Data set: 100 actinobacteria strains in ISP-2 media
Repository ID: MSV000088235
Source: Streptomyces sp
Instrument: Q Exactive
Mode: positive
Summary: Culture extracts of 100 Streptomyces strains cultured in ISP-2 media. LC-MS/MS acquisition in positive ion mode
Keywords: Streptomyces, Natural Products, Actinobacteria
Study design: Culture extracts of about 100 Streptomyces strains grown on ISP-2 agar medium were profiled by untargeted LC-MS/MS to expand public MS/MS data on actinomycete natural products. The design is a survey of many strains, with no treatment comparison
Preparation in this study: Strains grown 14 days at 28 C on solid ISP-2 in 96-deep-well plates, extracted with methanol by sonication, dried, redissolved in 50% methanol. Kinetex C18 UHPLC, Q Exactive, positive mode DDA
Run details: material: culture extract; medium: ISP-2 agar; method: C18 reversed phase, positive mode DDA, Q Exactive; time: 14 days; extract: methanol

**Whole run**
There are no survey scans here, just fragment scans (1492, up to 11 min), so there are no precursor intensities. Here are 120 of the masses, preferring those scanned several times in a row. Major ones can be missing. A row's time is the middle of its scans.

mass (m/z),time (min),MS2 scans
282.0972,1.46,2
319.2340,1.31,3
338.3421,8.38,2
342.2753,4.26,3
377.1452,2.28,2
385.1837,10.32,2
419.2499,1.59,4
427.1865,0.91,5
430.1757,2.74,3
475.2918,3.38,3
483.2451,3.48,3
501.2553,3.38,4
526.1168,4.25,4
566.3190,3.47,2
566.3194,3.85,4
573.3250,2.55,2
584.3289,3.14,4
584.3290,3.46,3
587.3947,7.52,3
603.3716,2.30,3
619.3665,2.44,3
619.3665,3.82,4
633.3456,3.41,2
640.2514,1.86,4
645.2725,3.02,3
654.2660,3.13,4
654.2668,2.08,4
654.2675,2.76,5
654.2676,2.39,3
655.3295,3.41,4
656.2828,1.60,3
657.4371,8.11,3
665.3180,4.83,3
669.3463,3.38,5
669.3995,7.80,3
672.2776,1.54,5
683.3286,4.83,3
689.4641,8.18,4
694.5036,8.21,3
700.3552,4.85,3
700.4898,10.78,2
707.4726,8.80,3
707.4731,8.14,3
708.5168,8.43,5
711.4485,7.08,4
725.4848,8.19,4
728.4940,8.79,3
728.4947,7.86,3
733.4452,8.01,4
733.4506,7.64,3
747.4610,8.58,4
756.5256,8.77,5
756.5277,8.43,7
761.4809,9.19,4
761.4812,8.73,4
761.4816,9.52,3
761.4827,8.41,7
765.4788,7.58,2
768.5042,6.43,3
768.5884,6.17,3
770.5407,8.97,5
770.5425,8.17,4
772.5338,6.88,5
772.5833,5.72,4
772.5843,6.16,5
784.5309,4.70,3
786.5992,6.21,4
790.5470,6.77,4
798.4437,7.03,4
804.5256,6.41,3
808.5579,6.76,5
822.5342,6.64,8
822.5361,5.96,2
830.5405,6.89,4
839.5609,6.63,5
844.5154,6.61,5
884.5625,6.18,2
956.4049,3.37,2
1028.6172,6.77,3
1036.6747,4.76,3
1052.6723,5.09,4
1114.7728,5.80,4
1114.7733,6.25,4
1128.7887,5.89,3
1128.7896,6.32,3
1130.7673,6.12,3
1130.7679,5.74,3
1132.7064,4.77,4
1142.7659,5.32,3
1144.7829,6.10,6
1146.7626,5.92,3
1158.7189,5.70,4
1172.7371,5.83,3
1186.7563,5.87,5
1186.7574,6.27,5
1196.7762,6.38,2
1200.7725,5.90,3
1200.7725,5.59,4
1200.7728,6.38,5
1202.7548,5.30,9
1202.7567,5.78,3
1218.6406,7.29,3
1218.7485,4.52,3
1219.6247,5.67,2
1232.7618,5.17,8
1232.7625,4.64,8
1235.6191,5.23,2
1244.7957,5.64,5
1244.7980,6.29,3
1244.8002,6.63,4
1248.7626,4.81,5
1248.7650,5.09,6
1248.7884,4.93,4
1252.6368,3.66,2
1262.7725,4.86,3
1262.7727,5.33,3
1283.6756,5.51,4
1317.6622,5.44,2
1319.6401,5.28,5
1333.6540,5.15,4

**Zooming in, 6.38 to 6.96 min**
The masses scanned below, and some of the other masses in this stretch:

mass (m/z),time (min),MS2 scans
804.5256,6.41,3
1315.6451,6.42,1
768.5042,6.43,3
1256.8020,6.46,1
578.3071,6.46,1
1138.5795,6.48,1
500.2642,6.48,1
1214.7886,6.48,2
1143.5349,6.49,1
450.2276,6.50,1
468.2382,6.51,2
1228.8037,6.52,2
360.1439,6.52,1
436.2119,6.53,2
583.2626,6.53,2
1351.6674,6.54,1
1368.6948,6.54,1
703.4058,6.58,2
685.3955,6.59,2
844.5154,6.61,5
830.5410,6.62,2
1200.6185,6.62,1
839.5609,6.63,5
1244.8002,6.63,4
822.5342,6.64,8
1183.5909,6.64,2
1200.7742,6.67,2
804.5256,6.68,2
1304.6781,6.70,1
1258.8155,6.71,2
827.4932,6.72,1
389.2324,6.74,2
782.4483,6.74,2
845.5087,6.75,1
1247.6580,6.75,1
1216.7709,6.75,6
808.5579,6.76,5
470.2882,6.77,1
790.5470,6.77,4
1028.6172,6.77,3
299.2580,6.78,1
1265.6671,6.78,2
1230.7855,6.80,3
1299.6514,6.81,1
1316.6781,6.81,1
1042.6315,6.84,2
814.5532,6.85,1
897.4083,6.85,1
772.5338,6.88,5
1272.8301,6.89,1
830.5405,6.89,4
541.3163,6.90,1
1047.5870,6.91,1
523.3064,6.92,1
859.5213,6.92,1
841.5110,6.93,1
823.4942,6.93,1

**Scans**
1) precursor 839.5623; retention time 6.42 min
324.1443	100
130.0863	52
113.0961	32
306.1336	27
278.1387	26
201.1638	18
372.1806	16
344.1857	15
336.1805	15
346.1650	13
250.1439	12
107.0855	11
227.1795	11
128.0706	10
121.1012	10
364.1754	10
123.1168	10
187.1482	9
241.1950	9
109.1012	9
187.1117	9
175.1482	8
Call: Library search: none. Formula: undetermined. Fragments with one fitting formula: 130.0863 C6H12NO2+, 128.0706 C6H10NO2+, 123.1168 C9H15+, 121.1012 C9H13+, 113.0961 C7H13O+, 109.1012 C8H13+, 107.0855 C8H11+.

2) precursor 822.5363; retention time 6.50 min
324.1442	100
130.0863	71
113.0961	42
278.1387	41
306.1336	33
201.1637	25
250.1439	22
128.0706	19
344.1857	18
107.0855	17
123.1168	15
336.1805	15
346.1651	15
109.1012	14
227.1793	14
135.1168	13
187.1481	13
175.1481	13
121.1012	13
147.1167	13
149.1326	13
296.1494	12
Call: Ion formula probably C45H76NO12+.
Structure candidates for C45H75NO12 [M+H]+, most likely first:
Meridamycin, CCC1=CCC(C(C)=CC(C)C(C)O)OC(=O)C2CCCCN2C(=O)C(=O)C2(O)OC(CCC2C)CC(O)C(C)C(O)CC(O)CC(O)C(C)=CC(C)CC(C)C1O (16%)
something else (84%)
Peak formulas, by exact mass:
107.0855 C8H11+
109.1012 C8H13+
113.0961 C7H13O+
121.1012 C9H13+
123.1168 C9H15+
128.0706 C6H10NO2+
130.0863 C6H12NO2+
135.1168 C10H15+
147.1167 C11H15+
149.1326 C11H17+
175.1481 C13H19+
187.1481 C14H19+
201.1637 C15H21+
227.1793 C17H23+
250.1439 C14H20NO3+
278.1387 C15H20NO4+
296.1494 C15H22NO5+
306.1336 C16H20NO5+
324.1442 C16H22NO6+
336.1805 C18H26NO5+
344.1857 C20H26NO4+
346.1651 C19H24NO5+

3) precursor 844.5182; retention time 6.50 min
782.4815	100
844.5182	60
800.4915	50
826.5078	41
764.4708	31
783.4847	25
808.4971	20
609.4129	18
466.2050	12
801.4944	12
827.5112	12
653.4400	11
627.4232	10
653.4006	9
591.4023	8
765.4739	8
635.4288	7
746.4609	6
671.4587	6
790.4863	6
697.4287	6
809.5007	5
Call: Ion formula probably C45H75NNaO12+.
Peak formulas, by exact mass:
466.2050 C21H33NNaO9+
591.4023 C36H56NaO5+
609.4129 C36H58NaO6+
627.4232 C36H60NaO7+
635.4288 C38H60NaO6+
697.4287 C39H62NaO9+ loss of C6H13NO3
782.4815 C43H69NNaO10+ loss of C2H6O2
800.4915 C43H71NNaO11+ loss of C2H4O
826.5078 C45H73NNaO11+ loss of H2O
844.5182 C45H75NNaO12+ precursor

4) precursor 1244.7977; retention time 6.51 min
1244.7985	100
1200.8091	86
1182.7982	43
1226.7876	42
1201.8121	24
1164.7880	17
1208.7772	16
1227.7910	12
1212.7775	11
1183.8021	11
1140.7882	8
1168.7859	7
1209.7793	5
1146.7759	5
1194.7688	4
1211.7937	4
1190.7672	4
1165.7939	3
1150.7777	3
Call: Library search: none. Formula: undetermined. Losses from the precursor: H2O to 1226.7876, 2 H2O to 1208.7772, CO2 to 1200.8091.

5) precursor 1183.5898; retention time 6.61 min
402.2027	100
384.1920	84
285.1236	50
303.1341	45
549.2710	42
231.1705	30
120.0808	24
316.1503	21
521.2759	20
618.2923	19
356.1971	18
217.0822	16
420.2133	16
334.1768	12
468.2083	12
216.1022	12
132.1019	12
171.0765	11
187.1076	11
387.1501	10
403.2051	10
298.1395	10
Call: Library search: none. Formula: undetermined. Fragments with one fitting formula: 171.0765 C7H11N2O3+, 132.1019 C6H14NO2+, 120.0808 C8H10N+.

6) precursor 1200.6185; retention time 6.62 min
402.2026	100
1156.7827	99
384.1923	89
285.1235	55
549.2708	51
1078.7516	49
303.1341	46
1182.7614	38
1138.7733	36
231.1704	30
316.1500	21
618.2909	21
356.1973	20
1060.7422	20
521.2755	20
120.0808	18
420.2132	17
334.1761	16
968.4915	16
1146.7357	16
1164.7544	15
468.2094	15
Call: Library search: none. Formula: undetermined. Fragments with one fitting formula: 120.0808 C8H10N+.

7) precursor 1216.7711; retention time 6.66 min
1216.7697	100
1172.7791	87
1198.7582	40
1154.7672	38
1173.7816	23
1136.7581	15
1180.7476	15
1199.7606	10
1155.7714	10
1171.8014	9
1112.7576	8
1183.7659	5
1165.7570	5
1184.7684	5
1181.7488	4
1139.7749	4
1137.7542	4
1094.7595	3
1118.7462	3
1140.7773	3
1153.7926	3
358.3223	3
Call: C62H110N3O20+; most likely C62H109N3O20 as [M+H]+. No structure assigned.
Structure candidates for C62H109N3O20 [M+H]+, most likely first:
Malolactomycin C, CNC(=N)NCCCCCC=C(C)CC(C)C1OC(=O)C(C)C(O)C(C)=CCC(O)C(C)C(O)CC(O)C(C)C(O)CCC(C)C(O)CC2(O)OC(CC(OC(=O)CC(=O)O)CC(O)CC(O)CC(O)C(C)C(O)C=CC=CC1C)CC(O)C2O (46%)
CNC(=N)NCCCCCC=C(C)CC(C)C1OC(=O)C(C)C(O)C(C)=CCC(O)C(C)C(O)CC(O)C(C)C(O)CCC(C)C(O)CC2(O)OC(CC(O)CC(OC(=O)CC(=O)O)CC(O)CC(O)C(C)C(O)C=CC=CC1C)CC(O)C2O (in silico) (4%)
something else (50%)
Peak formulas, by exact mass:
1112.7576 C59H106N3O16+ loss of C3H4O4
1136.7581 C61H106N3O16+ loss of CH4O4
1154.7672 C61H108N3O17+ loss of CH2O3
1172.7791 C61H110N3O18+ loss of CO2
1180.7476 C62H106N3O18+ loss of 2 H2O
1198.7582 C62H108N3O19+ loss of H2O
1216.7697 C62H110N3O20+ precursor

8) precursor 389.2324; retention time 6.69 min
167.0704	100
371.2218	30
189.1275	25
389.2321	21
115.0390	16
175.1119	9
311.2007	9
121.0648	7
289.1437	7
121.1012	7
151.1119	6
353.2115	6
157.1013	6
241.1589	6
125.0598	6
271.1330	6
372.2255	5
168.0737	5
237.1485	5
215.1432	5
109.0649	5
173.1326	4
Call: Composition C23H33O5+; not identified further.
Peak formulas, by exact mass:
109.0649 C7H9O+
115.0390 C5H7O3+
121.0648 C8H9O+
121.1012 C9H13+
125.0598 C7H9O2+
151.1119 C10H15O+
157.1013 C12H13+
167.0704 C9H11O3+
173.1326 C13H17+
175.1119 C12H15O+
189.1275 C13H17O+
215.1432 C15H19O+ loss of C8H14O4
237.1485 C14H21O3+ loss of C9H12O2
241.1589 C17H21O+ loss of C6H12O4
271.1330 C17H19O3+ loss of C6H14O2
289.1437 C17H21O4+ loss of C6H12O
311.2007 C21H27O2+ loss of C2H6O3
353.2115 C23H29O3+ loss of 2 H2O
371.2218 C23H31O4+ loss of H2O
389.2321 C23H33O5+ precursor

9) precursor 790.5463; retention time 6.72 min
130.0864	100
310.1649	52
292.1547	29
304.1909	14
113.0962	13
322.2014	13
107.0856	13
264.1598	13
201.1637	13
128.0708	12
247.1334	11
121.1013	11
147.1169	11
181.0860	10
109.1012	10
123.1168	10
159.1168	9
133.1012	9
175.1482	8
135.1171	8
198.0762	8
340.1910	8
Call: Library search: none. Formula: undetermined. Fragments with one fitting formula: 159.1168 C12H15+, 147.1169 C11H15+, 135.1171 C10H15+, 133.1012 C10H13+, 130.0864 C6H12NO2+, 128.0708 C6H10NO2+, 123.1168 C9H15+, 121.1013 C9H13+, 113.0962 C7H13O+, 109.1012 C8H13+, 107.0856 C8H11+.

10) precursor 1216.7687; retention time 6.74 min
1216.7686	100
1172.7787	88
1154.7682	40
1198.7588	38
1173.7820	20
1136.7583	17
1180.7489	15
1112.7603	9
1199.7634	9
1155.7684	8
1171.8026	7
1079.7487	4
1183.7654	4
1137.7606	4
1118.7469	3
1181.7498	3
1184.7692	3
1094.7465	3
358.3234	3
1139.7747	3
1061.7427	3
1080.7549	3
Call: C62H110N3O20+; most likely C62H109N3O20 as [M+H]+. No structure assigned.
Structure candidates for C62H109N3O20 [M+H]+, most likely first:
Malolactomycin C, CNC(=N)NCCCCCC=C(C)CC(C)C1OC(=O)C(C)C(O)C(C)=CCC(O)C(C)C(O)CC(O)C(C)C(O)CCC(C)C(O)CC2(O)OC(CC(OC(=O)CC(=O)O)CC(O)CC(O)CC(O)C(C)C(O)C=CC=CC1C)CC(O)C2O (46%)
CNC(=N)NCCCCCC=C(C)CC(C)C1OC(=O)C(C)C(O)C(C)=CCC(O)C(C)C(O)CC(O)C(C)C(O)CCC(C)C(O)CC2(O)OC(CC(O)CC(OC(=O)CC(=O)O)CC(O)CC(O)C(C)C(O)C=CC=CC1C)CC(O)C2O (in silico) (4%)
something else (50%)
Peak formulas, by exact mass:
1112.7603 C59H106N3O16+ loss of C3H4O4
1136.7583 C61H106N3O16+ loss of CH4O4
1154.7682 C61H108N3O17+ loss of CH2O3
1172.7787 C61H110N3O18+ loss of CO2
1180.7489 C62H106N3O18+ loss of 2 H2O
1198.7588 C62H108N3O19+ loss of H2O
1216.7686 C62H110N3O20+ precursor

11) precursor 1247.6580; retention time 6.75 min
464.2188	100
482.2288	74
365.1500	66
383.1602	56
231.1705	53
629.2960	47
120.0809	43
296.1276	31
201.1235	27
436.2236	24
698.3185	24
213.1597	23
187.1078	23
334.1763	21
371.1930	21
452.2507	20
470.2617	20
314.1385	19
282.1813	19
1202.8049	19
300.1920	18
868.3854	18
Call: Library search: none. Formula: undetermined. Fragments with one fitting formula: 120.0809 C8H10N+.

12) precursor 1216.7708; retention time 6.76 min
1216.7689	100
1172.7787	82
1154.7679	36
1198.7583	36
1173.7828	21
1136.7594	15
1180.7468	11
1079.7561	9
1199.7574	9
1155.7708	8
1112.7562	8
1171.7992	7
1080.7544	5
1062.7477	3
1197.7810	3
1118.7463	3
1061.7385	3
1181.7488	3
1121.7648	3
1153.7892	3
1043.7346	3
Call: C62H110N3O20+; most likely C62H109N3O20 as [M+H]+. No structure assigned.
Structure candidates for C62H109N3O20 [M+H]+, most likely first:
Malolactomycin C, CNC(=N)NCCCCCC=C(C)CC(C)C1OC(=O)C(C)C(O)C(C)=CCC(O)C(C)C(O)CC(O)C(C)C(O)CCC(C)C(O)CC2(O)OC(CC(OC(=O)CC(=O)O)CC(O)CC(O)CC(O)C(C)C(O)C=CC=CC1C)CC(O)C2O (46%)
CNC(=N)NCCCCCC=C(C)CC(C)C1OC(=O)C(C)C(O)C(C)=CCC(O)C(C)C(O)CC(O)C(C)C(O)CCC(C)C(O)CC2(O)OC(CC(O)CC(OC(=O)CC(=O)O)CC(O)CC(O)C(C)C(O)C=CC=CC1C)CC(O)C2O (in silico) (4%)
something else (50%)
Peak formulas, by exact mass:
1062.7477 C60H104NO14+ loss of C2H6N2O6
1079.7561 C56H107N2O17+ loss of C6H3NO3
1112.7562 C59H106N3O16+ loss of C3H4O4
1136.7594 C61H106N3O16+ loss of CH4O4
1154.7679 C61H108N3O17+ loss of CH2O3
1172.7787 C61H110N3O18+ loss of CO2
1180.7468 C62H106N3O18+ loss of 2 H2O
1198.7583 C62H108N3O19+ loss of H2O
1216.7689 C62H110N3O20+ precursor

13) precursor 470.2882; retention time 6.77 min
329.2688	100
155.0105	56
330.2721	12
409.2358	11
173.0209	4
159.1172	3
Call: Composition C21H45NO8P+; not identified further. Class: Glycerophospholipids.
Peak formulas, by exact mass:
155.0105 C3H8O5P+
329.2688 C19H37O4+ loss of C2H8NO4P
409.2358 C19H38O7P+ loss of C2H7NO

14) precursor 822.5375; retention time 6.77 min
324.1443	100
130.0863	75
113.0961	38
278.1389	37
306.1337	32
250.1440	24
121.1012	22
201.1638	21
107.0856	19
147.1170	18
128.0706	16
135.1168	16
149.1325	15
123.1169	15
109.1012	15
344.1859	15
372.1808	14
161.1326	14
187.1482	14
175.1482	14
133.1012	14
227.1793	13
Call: Ion formula probably C45H76NO12+.
Structure candidates for C45H75NO12 [M+H]+, most likely first:
Meridamycin, CCC1=CCC(C(C)=CC(C)C(C)O)OC(=O)C2CCCCN2C(=O)C(=O)C2(O)OC(CCC2C)CC(O)C(C)C(O)CC(O)CC(O)C(C)=CC(C)CC(C)C1O (16%)
something else (84%)
Peak formulas, by exact mass:
107.0856 C8H11+
109.1012 C8H13+
113.0961 C7H13O+
121.1012 C9H13+
123.1169 C9H15+
128.0706 C6H10NO2+
130.0863 C6H12NO2+
133.1012 C10H13+
135.1168 C10H15+
147.1170 C11H15+
149.1325 C11H17+
161.1326 C12H17+
175.1482 C13H19+
187.1482 C14H19+
201.1638 C15H21+
227.1793 C17H23+
250.1440 C14H20NO3+
278.1389 C15H20NO4+
306.1337 C16H20NO5+
324.1443 C16H22NO6+
344.1859 C20H26NO4+
372.1808 C21H26NO5+

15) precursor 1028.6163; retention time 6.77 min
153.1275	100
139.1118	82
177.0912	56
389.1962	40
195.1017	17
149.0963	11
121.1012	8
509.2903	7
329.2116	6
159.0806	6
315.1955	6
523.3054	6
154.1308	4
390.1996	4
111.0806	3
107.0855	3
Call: Tentatively Efomycin G, CCC1C(C)OC(O)(C(C)C(O)C(C)C2OC(=O)C=CC=CC(C)C(C(C)C(O)C(C)C3(O)CC(OC4CC(O)C(O)C(C)O4)C(C)C(C)O3)OC(=O)C=CC=CC2C)CC1OC1CC(O)C(O)C(C)O1 or a related isomer (C53H86O18, [M+NH4]+).
Structure candidates for C53H86O18 [M+NH4]+, most likely first:
Efomycin G, CCC1C(C)OC(O)(C(C)C(O)C(C)C2OC(=O)C=CC=CC(C)C(C(C)C(O)C(C)C3(O)CC(OC4CC(O)C(O)C(C)O4)C(C)C(C)O3)OC(=O)C=CC=CC2C)CC1OC1CC(O)C(O)C(C)O1 (26%)
CCC1C(C)OC(O)(C(C)C(O)C(C)C2OC(=O)C=CC=CC(C)C(C(C)C(O)C(C)C3(O)CC(OC4CC(O)C(O)C(C)O4)C(CC)C(C)O3)OC(=O)C=CC=CC2C)CC1OC1CC(O)C(O)CO1 (5%)
something else (69%)
Peak formulas, by exact mass:
121.1012 C9H13+
139.1118 C9H15O+
149.0963 C10H13O+
153.1275 C10H17O+
159.0806 C11H11O+
177.0912 C11H13O2+
195.1017 C11H15O3+
315.1955 C20H27O3+
329.2116 C21H29O3+
389.1962 C22H29O6+
509.2903 C31H41O6+

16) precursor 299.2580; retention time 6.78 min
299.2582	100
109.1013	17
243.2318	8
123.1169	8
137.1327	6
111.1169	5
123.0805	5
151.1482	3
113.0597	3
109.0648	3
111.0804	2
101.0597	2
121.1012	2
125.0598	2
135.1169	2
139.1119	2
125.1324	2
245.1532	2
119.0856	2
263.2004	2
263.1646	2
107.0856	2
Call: Composition C18H35O3+; not identified further.
Peak formulas, by exact mass:
101.0597 C5H9O2+ loss of C13H26O
107.0856 C8H11+
109.0648 C7H9O+
109.1013 C8H13+ loss of C10H22O3
111.0804 C7H11O+ loss of C11H24O2
111.1169 C8H15+ loss of C10H20O3
113.0597 C6H9O2+ loss of C12H26O
119.0856 C9H11+
121.1012 C9H13+
123.0805 C8H11O+
123.1169 C9H15+ loss of C9H20O3
125.0598 C7H9O2+
125.1324 C9H17+ loss of C9H18O3
135.1169 C10H15+
137.1327 C10H17+ loss of C8H18O3
139.1119 C9H15O+ loss of C9H20O2
151.1482 C11H19+ loss of C7H16O3
243.2318 C15H31O2+ loss of C3H4O
299.2582 C18H35O3+ precursor

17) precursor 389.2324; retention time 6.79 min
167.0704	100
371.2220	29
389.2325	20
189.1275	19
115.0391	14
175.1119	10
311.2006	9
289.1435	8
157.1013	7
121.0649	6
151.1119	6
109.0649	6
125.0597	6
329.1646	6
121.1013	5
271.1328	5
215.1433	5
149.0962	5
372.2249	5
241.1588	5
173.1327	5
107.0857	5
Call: Composition C23H33O5+; not identified further.
Peak formulas, by exact mass:
107.0857 C8H11+
109.0649 C7H9O+
115.0391 C5H7O3+
121.0649 C8H9O+
121.1013 C9H13+
125.0597 C7H9O2+
149.0962 C10H13O+
151.1119 C10H15O+
157.1013 C12H13+
167.0704 C9H11O3+
173.1327 C13H17+
175.1119 C12H15O+
189.1275 C13H17O+
215.1433 C15H19O+ loss of C8H14O4
241.1588 C17H21O+ loss of C6H12O4
271.1328 C17H19O3+ loss of C6H14O2
289.1435 C17H21O4+ loss of C6H12O
311.2006 C21H27O2+ loss of C2H6O3
371.2220 C23H31O4+ loss of H2O
389.2325 C23H33O5+ precursor

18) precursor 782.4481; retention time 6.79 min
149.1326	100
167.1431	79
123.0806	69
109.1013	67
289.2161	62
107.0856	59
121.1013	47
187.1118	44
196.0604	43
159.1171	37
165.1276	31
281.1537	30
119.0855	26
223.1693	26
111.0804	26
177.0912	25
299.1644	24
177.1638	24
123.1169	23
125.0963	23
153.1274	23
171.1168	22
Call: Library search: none. Formula: undetermined. Fragments with one fitting formula: 171.1168 C13H15+, 167.1431 C11H19O+, 165.1276 C11H17O+, 159.1171 C12H15+, 153.1274 C10H17O+, 149.1326 C11H17+, 125.0963 C8H13O+, 123.1169 C9H15+, 123.0806 C8H11O+, 121.1013 C9H13+, 119.0855 C9H11+, 111.0804 C7H11O+, 109.1013 C8H13+, 107.0856 C8H11+.

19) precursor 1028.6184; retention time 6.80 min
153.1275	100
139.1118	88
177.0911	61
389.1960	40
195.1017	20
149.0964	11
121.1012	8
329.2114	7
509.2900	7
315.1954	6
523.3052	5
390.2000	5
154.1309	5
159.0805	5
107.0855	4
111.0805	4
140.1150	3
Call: Tentatively Efomycin G, CCC1C(C)OC(O)(C(C)C(O)C(C)C2OC(=O)C=CC=CC(C)C(C(C)C(O)C(C)C3(O)CC(OC4CC(O)C(O)C(C)O4)C(C)C(C)O3)OC(=O)C=CC=CC2C)CC1OC1CC(O)C(O)C(C)O1 or a related isomer (C53H86O18, [M+NH4]+). Class: Macrolides and analogues.
Structure candidates for C53H86O18 [M+NH4]+, most likely first:
Efomycin G, CCC1C(C)OC(O)(C(C)C(O)C(C)C2OC(=O)C=CC=CC(C)C(C(C)C(O)C(C)C3(O)CC(OC4CC(O)C(O)C(C)O4)C(C)C(C)O3)OC(=O)C=CC=CC2C)CC1OC1CC(O)C(O)C(C)O1 (26%)
CCC1C(C)OC(O)(C(C)C(O)C(C)C2OC(=O)C=CC=CC(C)C(C(C)C(O)C(C)C3(O)CC(OC4CC(O)C(O)C(C)O4)C(CC)C(C)O3)OC(=O)C=CC=CC2C)CC1OC1CC(O)C(O)CO1 (5%)
something else (69%)
Peak formulas, by exact mass:
121.1012 C9H13+
139.1118 C9H15O+
149.0964 C10H13O+
153.1275 C10H17O+
159.0805 C11H11O+
177.0911 C11H13O2+
195.1017 C11H15O3+
315.1954 C20H27O3+
329.2114 C21H29O3+
389.1960 C22H29O6+
509.2900 C31H41O6+

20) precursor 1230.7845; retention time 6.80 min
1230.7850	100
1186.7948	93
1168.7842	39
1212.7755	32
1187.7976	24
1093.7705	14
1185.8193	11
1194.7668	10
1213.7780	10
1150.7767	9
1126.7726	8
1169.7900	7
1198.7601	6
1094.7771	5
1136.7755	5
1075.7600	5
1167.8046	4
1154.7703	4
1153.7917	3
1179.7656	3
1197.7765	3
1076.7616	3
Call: Tentatively Malolactomycin A, CN=C(NC)NCCCCCC=C(C)CC(C)C1OC(=O)C(C)C(O)C(C)=CCC(O)C(C)C(O)CC(O)C(C)C(O)CCC(C)C(O)CC2(O)OC(CC(OC(=O)CC(=O)O)CC(O)CC(O)CC(O)C(C)C(O)C=CC=CC1C)CC(O)C2O or a related isomer (C63H111N3O20, [M+H]+).
Structure candidates for C63H111N3O20 [M+H]+, most likely first:
Malolactomycin A, CN=C(NC)NCCCCCC=C(C)CC(C)C1OC(=O)C(C)C(O)C(C)=CCC(O)C(C)C(O)CC(O)C(C)C(O)CCC(C)C(O)CC2(O)OC(CC(OC(=O)CC(=O)O)CC(O)CC(O)CC(O)C(C)C(O)C=CC=CC1C)CC(O)C2O (28%)
Malolactomycin B, CN=C(NC)NCCCCCC=C(C)CC(C)C1OC(=O)C(C)C(O)C(C)=CCC(O)C(C)C(O)CC(O)C(C)C(O)CCC(C)C(O)CC2(O)OC(CC(O)CC(OC(=O)CC(=O)O)CC(O)CC(O)C(C)C(O)C=CC=CC1C)CC(O)C2O (11%)
CN=C(NC)NCCCCC=C(C)CC(C)C1OC(=O)C(C)C(O)C(C)=CCC(O)C(C)C(O)CC(O)C(C)C(O)CCCC(C)C(O)CC2(O)OC(CC(OC(=O)CC(=O)O)CC(O)CC(O)CC(O)C(C)C(O)C=CC=CC1C)CC(O)C2O (6%)
Antibiotic RK 634, CN=C(NC)NCCCCCC=C(C)CC(C)C1OC(=O)C(C)C(O)C(C)=CCC(O)C(C)C(O)CC(O)C(C)C(O)CCC(C)C(O)CC2OC(CC(OC(=O)CC(=O)O)CC(O)CC(O)C(O)C(C)C(O)C(O)C=CC=CC1C)CC(O)C2O (3%)
something else (52%)
Peak formulas, by exact mass:
1075.7600 C57H107N2O16+ loss of C6H5NO4
1093.7705 C57H109N2O17+ loss of C6H3NO3
1126.7726 C60H108N3O16+ loss of C3H4O4
1154.7703 C61H108N3O17+ loss of C2H4O3
1168.7842 C62H110N3O17+ loss of CH2O3
1186.7948 C62H112N3O18+ loss of CO2
1198.7601 C62H108N3O19+ loss of CH4O
1212.7755 C63H110N3O19+ loss of H2O
1230.7850 C63H112N3O20+ precursor

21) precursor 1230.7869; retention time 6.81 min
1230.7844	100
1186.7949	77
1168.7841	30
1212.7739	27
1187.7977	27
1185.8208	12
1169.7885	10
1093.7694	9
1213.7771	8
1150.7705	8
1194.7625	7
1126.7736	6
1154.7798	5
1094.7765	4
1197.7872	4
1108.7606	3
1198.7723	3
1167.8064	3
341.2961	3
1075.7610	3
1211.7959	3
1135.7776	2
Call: Tentatively Malolactomycin A, CN=C(NC)NCCCCCC=C(C)CC(C)C1OC(=O)C(C)C(O)C(C)=CCC(O)C(C)C(O)CC(O)C(C)C(O)CCC(C)C(O)CC2(O)OC(CC(OC(=O)CC(=O)O)CC(O)CC(O)CC(O)C(C)C(O)C=CC=CC1C)CC(O)C2O or a related isomer (C63H111N3O20, [M+H]+).
Structure candidates for C63H111N3O20 [M+H]+, most likely first:
Malolactomycin A, CN=C(NC)NCCCCCC=C(C)CC(C)C1OC(=O)C(C)C(O)C(C)=CCC(O)C(C)C(O)CC(O)C(C)C(O)CCC(C)C(O)CC2(O)OC(CC(OC(=O)CC(=O)O)CC(O)CC(O)CC(O)C(C)C(O)C=CC=CC1C)CC(O)C2O (28%)
Malolactomycin B, CN=C(NC)NCCCCCC=C(C)CC(C)C1OC(=O)C(C)C(O)C(C)=CCC(O)C(C)C(O)CC(O)C(C)C(O)CCC(C)C(O)CC2(O)OC(CC(O)CC(OC(=O)CC(=O)O)CC(O)CC(O)C(C)C(O)C=CC=CC1C)CC(O)C2O (11%)
CN=C(NC)NCCCCC=C(C)CC(C)C1OC(=O)C(C)C(O)C(C)=CCC(O)C(C)C(O)CC(O)C(C)C(O)CCCC(C)C(O)CC2(O)OC(CC(OC(=O)CC(=O)O)CC(O)CC(O)CC(O)C(C)C(O)C=CC=CC1C)CC(O)C2O (6%)
Antibiotic RK 634, CN=C(NC)NCCCCCC=C(C)CC(C)C1OC(=O)C(C)C(O)C(C)=CCC(O)C(C)C(O)CC(O)C(C)C(O)CCC(C)C(O)CC2OC(CC(OC(=O)CC(=O)O)CC(O)CC(O)C(O)C(C)C(O)C(O)C=CC=CC1C)CC(O)C2O (3%)
something else (52%)
Peak formulas, by exact mass:
1093.7694 C57H109N2O17+ loss of C6H3NO3
1108.7606 C60H106N3O15+ loss of C3H6O5
1126.7736 C60H108N3O16+ loss of C3H4O4
1168.7841 C62H110N3O17+ loss of CH2O3
1186.7949 C62H112N3O18+ loss of CO2
1194.7625 C63H108N3O18+ loss of 2 H2O
1212.7739 C63H110N3O19+ loss of H2O
1230.7844 C63H112N3O20+ precursor

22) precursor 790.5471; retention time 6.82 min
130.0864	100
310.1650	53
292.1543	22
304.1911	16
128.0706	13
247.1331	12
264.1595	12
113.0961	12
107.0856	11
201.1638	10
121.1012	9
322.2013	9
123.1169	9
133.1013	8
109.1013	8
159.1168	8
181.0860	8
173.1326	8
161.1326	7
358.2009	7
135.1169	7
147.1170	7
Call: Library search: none. Formula: undetermined. Fragments with one fitting formula: 173.1326 C13H17+, 161.1326 C12H17+, 159.1168 C12H15+, 147.1170 C11H15+, 135.1169 C10H15+, 133.1013 C10H13+, 130.0864 C6H12NO2+, 128.0706 C6H10NO2+, 123.1169 C9H15+, 121.1012 C9H13+, 113.0961 C7H13O+, 109.1013 C8H13+, 107.0856 C8H11+.

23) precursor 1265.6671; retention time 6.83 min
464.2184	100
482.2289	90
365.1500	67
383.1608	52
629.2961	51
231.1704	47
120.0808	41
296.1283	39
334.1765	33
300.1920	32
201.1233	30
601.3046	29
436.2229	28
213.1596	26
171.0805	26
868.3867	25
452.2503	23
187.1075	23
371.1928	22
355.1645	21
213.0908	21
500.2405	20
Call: Ion formula probably C57H93N12O20+. Another ion of the same compound would help confirm this.
Peak formulas, by exact mass:
120.0808 C8H10N+
171.0805 C12H11O+
187.1075 C8H15N2O3+
201.1233 C9H17N2O3+
213.0908 C14H13O2+
213.1596 C11H21N2O2+
231.1704 C11H23N2O3+
296.1283 C18H18NO3+
300.1920 C14H26N3O4+
334.1765 C17H24N3O4+
355.1645 C20H23N2O4+
371.1928 C16H27N4O6+
436.2229 C25H30N3O4+

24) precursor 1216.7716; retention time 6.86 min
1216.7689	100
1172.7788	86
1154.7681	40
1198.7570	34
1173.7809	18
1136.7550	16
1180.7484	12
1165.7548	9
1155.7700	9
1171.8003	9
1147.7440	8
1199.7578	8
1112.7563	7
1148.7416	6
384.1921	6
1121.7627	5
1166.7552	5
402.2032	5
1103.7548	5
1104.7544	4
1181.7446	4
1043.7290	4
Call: C62H110N3O20+; most likely C62H109N3O20 as [M+H]+. No structure assigned.
Structure candidates for C62H109N3O20 [M+H]+, most likely first:
Malolactomycin C, CNC(=N)NCCCCCC=C(C)CC(C)C1OC(=O)C(C)C(O)C(C)=CCC(O)C(C)C(O)CC(O)C(C)C(O)CCC(C)C(O)CC2(O)OC(CC(OC(=O)CC(=O)O)CC(O)CC(O)CC(O)C(C)C(O)C=CC=CC1C)CC(O)C2O (46%)
CNC(=N)NCCCCCC=C(C)CC(C)C1OC(=O)C(C)C(O)C(C)=CCC(O)C(C)C(O)CC(O)C(C)C(O)CCC(C)C(O)CC2(O)OC(CC(O)CC(OC(=O)CC(=O)O)CC(O)CC(O)C(C)C(O)C=CC=CC1C)CC(O)C2O (in silico) (4%)
something else (50%)
Peak formulas, by exact mass:
384.1921 C21H26N3O4+
402.2032 C21H28N3O5+
1103.7548 C58H107N2O17+ loss of C4H3NO3
1104.7544 C57H106N3O17+ loss of C5H4O3
1112.7563 C59H106N3O16+ loss of C3H4O4
1147.7440 C59H107N2O19+ loss of C3H3NO
1148.7416 C58H106N3O19+ loss of C4H4O
1154.7681 C61H108N3O17+ loss of CH2O3
1166.7552 C58H108N3O20+ loss of C4H2
1172.7788 C61H110N3O18+ loss of CO2
1180.7484 C62H106N3O18+ loss of 2 H2O
1198.7570 C62H108N3O19+ loss of H2O
1216.7689 C62H110N3O20+ precursor

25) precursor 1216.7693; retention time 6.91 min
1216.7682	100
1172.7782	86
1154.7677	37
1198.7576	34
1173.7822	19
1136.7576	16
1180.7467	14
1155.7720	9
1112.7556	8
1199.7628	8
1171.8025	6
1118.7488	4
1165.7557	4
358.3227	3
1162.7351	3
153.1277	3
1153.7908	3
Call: C62H110N3O20+; most likely C62H109N3O20 as [M+H]+. No structure assigned.
Structure candidates for C62H109N3O20 [M+H]+, most likely first:
Malolactomycin C, CNC(=N)NCCCCCC=C(C)CC(C)C1OC(=O)C(C)C(O)C(C)=CCC(O)C(C)C(O)CC(O)C(C)C(O)CCC(C)C(O)CC2(O)OC(CC(OC(=O)CC(=O)O)CC(O)CC(O)CC(O)C(C)C(O)C=CC=CC1C)CC(O)C2O (46%)
CNC(=N)NCCCCCC=C(C)CC(C)C1OC(=O)C(C)C(O)C(C)=CCC(O)C(C)C(O)CC(O)C(C)C(O)CCC(C)C(O)CC2(O)OC(CC(O)CC(OC(=O)CC(=O)O)CC(O)CC(O)C(C)C(O)C=CC=CC1C)CC(O)C2O (in silico) (4%)
something else (50%)
Peak formulas, by exact mass:
1112.7556 C59H106N3O16+ loss of C3H4O4
1118.7488 C61H104N3O15+
1136.7576 C61H106N3O16+ loss of CH4O4
1154.7677 C61H108N3O17+ loss of CH2O3
1172.7782 C61H110N3O18+ loss of CO2
1180.7467 C62H106N3O18+ loss of 2 H2O
1198.7576 C62H108N3O19+ loss of H2O
1216.7682 C62H110N3O20+ precursor

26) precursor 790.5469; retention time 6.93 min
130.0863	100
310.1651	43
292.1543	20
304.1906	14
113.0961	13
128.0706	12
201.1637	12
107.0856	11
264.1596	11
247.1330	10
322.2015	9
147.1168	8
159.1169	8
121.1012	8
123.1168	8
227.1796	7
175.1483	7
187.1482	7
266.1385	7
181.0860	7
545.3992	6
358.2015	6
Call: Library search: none. Formula: undetermined. Fragments with one fitting formula: 159.1169 C12H15+, 147.1168 C11H15+, 130.0863 C6H12NO2+, 128.0706 C6H10NO2+, 123.1168 C9H15+, 121.1012 C9H13+, 113.0961 C7H13O+, 107.0856 C8H11+.

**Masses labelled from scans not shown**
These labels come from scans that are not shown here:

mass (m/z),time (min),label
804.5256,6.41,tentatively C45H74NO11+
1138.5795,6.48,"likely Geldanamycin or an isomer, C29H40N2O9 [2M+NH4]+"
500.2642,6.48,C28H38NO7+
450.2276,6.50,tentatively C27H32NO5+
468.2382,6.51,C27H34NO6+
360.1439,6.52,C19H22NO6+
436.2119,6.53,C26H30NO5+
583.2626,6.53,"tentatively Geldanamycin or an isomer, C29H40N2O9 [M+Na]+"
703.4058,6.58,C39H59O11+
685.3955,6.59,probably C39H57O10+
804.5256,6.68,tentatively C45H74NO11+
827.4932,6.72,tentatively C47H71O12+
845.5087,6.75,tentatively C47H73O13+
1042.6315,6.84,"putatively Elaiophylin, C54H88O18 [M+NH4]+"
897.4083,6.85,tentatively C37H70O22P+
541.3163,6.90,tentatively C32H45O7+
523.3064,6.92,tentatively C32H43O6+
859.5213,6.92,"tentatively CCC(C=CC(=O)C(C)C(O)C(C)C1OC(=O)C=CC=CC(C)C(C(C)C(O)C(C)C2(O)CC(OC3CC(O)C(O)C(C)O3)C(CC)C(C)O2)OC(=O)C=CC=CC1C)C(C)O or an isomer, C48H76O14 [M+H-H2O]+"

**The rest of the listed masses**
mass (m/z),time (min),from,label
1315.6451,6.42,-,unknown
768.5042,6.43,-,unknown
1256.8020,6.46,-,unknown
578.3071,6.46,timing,probably [M+NH4]+ of the molecule that gives 1138.5795 (likely Geldanamycin or an isomer)
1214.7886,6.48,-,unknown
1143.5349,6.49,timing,probably [2M+Na]+ of the molecule that gives 1138.5795 (likely Geldanamycin or an isomer)
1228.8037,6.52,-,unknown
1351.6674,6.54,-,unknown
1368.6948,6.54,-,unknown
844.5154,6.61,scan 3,tentatively C45H75NNaO12+
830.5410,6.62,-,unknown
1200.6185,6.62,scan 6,unknown
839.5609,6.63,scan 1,unknown
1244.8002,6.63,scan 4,unknown
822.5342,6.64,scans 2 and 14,tentatively C45H76NO12+
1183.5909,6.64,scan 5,unknown
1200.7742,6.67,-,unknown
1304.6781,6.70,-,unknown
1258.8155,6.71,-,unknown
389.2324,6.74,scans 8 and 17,C23H33O5+
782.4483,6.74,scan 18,unknown
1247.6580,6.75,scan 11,unknown
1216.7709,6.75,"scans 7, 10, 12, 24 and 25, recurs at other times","probably C62H109N3O20 [M+H]+ (perhaps background, or a peak's tail)"
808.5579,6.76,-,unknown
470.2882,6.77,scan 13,C21H45NO8P+
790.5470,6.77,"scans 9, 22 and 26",unknown
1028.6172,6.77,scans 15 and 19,"tentatively Efomycin G or an isomer, C53H86O18 [M+NH4]+"
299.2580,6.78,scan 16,C18H35O3+
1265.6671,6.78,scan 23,tentatively C57H93N12O20+
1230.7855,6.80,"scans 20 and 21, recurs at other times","tentatively Malolactomycin A or an isomer, C63H111N3O20 [M+H]+ (perhaps background, or a peak's tail)"
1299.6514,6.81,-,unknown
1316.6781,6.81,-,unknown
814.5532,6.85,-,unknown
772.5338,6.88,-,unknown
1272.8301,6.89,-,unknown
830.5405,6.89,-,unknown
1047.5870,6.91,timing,probably [M+Na]+ of the molecule that gives 1042.6315 (putatively Elaiophylin)
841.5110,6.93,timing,probably [M+H-2H2O]+ of the molecule that gives 859.5213 (C48H76O14)
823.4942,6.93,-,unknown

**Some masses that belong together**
- At 6.48 min, 3 masses probably come from one molecule, likely Geldanamycin or an isomer (C29H40N2O9): 1138.5795 [2M+NH4]+, 578.3071 [M+NH4]+ and 1143.5349 [2M+Na]+.
- At 6.84 min, 2 masses probably come from one molecule, putatively Elaiophylin (C54H88O18): 1042.6315 [M+NH4]+ and 1047.5870 [M+Na]+.
- At 6.92 min, 2 masses probably come from one molecule, tentatively CCC(C=CC(=O)C(C)C(O)C(C)C1OC(=O)C=CC=CC(C)C(C(C)C(O)C(C)C2(O)CC(OC3CC(O)C(O)C(C)O3)C(CC)C(C)O2)OC(=O)C=CC=CC1C)C(C)O or an isomer (C48H76O14): 859.5213 [M+H-H2O]+ and 841.5110 [M+H-2H2O]+.